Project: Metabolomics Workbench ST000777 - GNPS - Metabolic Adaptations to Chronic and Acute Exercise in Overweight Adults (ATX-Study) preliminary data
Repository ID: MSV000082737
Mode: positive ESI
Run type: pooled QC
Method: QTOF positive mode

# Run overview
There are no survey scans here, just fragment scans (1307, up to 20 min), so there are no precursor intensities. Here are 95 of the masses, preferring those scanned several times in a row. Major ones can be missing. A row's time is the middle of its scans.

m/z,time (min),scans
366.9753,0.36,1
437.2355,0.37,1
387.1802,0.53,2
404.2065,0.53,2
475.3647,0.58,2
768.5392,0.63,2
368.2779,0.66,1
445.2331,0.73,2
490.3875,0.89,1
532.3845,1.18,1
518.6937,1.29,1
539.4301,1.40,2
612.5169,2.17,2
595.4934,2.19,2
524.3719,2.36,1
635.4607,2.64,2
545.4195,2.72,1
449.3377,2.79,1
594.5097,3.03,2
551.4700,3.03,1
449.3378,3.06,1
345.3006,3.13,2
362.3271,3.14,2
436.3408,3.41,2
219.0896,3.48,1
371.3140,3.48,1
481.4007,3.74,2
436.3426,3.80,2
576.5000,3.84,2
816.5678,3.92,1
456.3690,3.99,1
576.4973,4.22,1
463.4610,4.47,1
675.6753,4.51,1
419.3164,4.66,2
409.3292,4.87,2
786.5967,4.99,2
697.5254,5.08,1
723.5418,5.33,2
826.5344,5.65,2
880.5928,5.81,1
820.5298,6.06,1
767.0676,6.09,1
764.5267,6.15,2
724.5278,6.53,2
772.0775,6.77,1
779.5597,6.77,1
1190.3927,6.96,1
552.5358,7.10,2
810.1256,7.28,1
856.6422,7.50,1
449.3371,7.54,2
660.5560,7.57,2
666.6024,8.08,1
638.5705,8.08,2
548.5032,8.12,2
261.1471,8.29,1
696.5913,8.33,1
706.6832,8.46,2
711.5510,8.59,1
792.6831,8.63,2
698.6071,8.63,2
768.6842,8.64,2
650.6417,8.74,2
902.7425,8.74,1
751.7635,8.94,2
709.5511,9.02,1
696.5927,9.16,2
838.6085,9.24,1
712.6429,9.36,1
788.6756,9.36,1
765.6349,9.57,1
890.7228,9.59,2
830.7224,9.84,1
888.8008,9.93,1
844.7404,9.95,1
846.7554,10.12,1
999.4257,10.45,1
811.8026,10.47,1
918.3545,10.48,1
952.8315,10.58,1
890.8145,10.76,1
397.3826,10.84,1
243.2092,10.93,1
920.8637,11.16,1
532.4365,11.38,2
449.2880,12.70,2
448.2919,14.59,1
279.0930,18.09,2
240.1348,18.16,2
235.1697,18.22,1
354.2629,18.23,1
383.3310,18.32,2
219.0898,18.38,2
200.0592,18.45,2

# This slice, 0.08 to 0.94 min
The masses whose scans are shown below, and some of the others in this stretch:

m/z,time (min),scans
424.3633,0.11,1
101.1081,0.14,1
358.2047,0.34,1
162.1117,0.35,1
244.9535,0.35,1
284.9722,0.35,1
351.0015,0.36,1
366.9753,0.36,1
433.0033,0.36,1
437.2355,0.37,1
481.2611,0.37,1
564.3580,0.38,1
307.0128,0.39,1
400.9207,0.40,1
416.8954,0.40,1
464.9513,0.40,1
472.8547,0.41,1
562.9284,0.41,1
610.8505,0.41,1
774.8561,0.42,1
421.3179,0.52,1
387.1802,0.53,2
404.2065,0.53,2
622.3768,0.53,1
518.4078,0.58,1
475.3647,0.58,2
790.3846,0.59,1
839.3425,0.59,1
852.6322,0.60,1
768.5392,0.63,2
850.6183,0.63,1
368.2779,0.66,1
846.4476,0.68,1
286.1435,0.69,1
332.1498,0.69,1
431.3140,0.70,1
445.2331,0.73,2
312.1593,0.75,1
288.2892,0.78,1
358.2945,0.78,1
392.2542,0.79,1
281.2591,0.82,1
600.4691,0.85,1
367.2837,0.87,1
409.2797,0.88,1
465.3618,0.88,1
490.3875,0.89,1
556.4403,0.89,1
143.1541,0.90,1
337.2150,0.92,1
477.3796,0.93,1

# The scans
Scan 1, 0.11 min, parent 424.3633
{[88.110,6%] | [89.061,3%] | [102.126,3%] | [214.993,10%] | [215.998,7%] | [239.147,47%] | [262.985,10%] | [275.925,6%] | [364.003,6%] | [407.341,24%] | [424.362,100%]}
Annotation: Ion formula probably C22H50NO6+. This spectrum alone may not be enough to confirm it.

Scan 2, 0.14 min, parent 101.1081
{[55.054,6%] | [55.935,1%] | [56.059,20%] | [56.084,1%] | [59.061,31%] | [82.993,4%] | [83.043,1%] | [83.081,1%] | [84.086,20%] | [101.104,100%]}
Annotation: Neutral losses: C3H6 to 59.061. Small ions: 59.061 C2H7N2+, 55.054 C4H7+.

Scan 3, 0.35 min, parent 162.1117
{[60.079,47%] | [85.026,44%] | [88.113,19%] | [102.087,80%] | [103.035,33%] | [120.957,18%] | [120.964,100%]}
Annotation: Neutral losses: C2H2O3 to 88.113. Small ions: 88.113 C5H14N+.

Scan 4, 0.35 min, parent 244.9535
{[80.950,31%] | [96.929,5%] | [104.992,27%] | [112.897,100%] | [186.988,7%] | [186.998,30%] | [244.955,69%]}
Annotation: Reads as inorganic or metal-containing ion.

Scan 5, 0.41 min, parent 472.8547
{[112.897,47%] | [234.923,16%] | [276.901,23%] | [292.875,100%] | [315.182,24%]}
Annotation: Reads as inorganic or metal-containing ion.

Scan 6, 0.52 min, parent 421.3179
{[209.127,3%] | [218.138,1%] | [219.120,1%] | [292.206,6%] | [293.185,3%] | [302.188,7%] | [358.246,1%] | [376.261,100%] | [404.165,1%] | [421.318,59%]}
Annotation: Neutral losses: C2H7N to 376.261. Candidate ion formulas, none certain: C23H41N4O3+ 0.17.

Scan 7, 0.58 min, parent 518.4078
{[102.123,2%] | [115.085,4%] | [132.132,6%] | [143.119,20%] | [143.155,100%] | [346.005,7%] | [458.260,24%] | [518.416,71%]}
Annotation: Small ions: 143.155 C8H19N2+, 143.119 C7H15N2O+.

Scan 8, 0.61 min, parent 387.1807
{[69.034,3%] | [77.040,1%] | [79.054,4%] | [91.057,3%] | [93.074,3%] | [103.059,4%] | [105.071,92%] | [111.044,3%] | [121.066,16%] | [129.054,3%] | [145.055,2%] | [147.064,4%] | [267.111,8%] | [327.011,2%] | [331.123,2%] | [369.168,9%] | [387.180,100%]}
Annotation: Ion formula probably C22H27O6+. This scan alone may not settle the call.
Candidates for C22H26O6 [M+H]+, with the chance of each: Cc1ccc(C2OC3COC(c4ccc(C)cc4)OC3C(C(O)CO)O2)cc1, p=0.30; other, p=0.70

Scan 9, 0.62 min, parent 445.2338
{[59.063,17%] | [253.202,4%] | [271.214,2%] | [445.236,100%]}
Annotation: Ion formula C24H33N2O6+; adduct and structure open. This ion alone may not settle the call.

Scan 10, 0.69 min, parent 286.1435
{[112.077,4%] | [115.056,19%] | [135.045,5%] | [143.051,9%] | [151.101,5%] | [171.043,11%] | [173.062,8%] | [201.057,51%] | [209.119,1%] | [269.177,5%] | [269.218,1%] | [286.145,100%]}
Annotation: Ion formula probably C17H20NO3+. This spectrum alone may not be enough to confirm it.

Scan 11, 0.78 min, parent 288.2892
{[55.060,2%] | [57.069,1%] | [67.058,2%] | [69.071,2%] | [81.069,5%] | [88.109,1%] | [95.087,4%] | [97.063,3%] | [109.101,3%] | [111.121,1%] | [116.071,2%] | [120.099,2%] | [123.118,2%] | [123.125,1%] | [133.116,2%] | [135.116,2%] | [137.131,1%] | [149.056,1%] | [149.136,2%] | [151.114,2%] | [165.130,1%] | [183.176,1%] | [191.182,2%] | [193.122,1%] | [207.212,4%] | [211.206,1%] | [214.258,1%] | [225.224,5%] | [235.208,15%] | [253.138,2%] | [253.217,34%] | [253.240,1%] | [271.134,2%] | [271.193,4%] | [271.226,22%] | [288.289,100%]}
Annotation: Ion formula probably C17H38NO2+.

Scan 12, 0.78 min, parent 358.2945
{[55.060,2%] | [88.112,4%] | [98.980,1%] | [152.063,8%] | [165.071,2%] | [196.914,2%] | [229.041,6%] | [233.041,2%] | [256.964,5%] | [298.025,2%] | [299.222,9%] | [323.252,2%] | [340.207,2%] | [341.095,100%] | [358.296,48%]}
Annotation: Ion formula C20H40NO4+; adduct and structure open. Some main peaks are unassigned, so the spectrum may be mixed.

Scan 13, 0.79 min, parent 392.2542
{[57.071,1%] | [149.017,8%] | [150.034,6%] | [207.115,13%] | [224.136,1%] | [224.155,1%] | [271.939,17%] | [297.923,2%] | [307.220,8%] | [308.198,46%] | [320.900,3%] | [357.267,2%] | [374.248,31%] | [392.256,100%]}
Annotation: Likely formula C21H33N3O4 ([M+H]+, ion C21H34N3O4+). This scan alone may not settle the call.

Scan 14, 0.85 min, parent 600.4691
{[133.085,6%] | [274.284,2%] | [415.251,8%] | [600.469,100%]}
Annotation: Ion formula probably C30H66NO10+. This scan alone may not settle the call.

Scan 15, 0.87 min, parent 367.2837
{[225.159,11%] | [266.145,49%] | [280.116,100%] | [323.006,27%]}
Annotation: Ion formula probably C22H39O4+.

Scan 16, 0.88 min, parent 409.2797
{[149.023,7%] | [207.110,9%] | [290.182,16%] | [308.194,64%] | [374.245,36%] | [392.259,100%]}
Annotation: Neutral losses: H2O + NH3 to 374.245. Ion formula probably C21H37N4O4+. This ion alone may not settle the call.

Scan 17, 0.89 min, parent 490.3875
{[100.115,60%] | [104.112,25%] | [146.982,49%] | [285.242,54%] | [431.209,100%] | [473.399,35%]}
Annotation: Ion formula probably C30H52NO4+.

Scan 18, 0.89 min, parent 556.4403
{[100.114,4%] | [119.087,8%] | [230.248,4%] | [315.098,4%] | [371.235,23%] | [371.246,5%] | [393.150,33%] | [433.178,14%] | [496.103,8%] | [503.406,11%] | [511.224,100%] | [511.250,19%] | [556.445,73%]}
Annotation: Ion formula probably C28H62NO9+. This scan alone may not settle the call.

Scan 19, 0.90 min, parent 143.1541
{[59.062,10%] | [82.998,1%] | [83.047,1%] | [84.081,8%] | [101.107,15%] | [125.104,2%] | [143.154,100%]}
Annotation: Neutral losses: C3H6 to 101.107, C3H9N to 84.081. Likely formula C8H18N2 ([M+H]+, ion C8H19N2+).
Candidates for C8H18N2 [M+H]+, with the chance of each: N,N'-di(propan-2-yl)ethene-1,2-diamine, CC(C)NC=CNC(C)C, p=0.06; N,N'-di(propan-2-yl)ethanimidamide, CC(=NC(C)C)NC(C)C, p=0.06; other, p=0.88

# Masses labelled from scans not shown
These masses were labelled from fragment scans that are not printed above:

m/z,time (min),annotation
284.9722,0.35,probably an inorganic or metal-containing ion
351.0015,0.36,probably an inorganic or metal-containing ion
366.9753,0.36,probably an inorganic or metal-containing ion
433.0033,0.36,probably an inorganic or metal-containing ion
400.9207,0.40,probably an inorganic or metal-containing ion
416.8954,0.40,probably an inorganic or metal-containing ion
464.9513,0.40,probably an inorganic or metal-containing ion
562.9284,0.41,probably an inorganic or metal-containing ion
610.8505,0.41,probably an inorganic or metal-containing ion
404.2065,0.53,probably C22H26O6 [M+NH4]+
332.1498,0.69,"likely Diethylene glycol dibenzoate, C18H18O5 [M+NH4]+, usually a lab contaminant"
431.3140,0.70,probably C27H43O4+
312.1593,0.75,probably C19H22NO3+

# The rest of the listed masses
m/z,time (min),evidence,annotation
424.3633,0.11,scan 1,tentatively C22H50NO6+
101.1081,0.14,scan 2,unlabelled
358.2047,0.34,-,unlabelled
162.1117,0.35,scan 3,unlabelled
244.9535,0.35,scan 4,probably an inorganic or metal-containing ion
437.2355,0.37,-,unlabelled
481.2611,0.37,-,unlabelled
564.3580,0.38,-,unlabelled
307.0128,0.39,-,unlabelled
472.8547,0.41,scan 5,probably an inorganic or metal-containing ion
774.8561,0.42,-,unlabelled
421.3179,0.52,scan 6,unlabelled
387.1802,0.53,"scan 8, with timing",probably [M+H]+ of the molecule that gives 404.2065 (C22H26O6)
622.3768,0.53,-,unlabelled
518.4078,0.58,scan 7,unlabelled
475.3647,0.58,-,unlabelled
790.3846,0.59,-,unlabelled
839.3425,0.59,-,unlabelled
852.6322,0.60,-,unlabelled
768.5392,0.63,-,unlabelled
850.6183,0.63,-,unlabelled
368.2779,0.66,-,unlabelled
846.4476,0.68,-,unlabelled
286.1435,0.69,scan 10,tentatively C17H20NO3+
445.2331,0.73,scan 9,probably C24H33N2O6+
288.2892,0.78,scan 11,tentatively C17H38NO2+
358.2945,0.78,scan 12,probably C20H40NO4+ (the spectrum may be mixed)
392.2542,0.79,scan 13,probably C21H33N3O4 [M+H]+
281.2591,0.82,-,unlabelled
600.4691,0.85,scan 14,tentatively C30H66NO10+
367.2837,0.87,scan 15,tentatively C22H39O4+
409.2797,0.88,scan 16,tentatively C21H37N4O4+
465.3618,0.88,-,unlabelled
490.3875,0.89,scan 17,tentatively C30H52NO4+
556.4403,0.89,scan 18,tentatively C28H62NO9+
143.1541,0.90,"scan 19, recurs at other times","probably C8H18N2 [M+H]+ (perhaps background, or a peak's tail)"
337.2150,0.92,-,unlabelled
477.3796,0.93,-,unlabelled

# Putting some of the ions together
- At 0.53 min, 2 masses probably come from one molecule, C22H26O6: 404.2065 [M+NH4]+ and 387.1802 [M+H]+.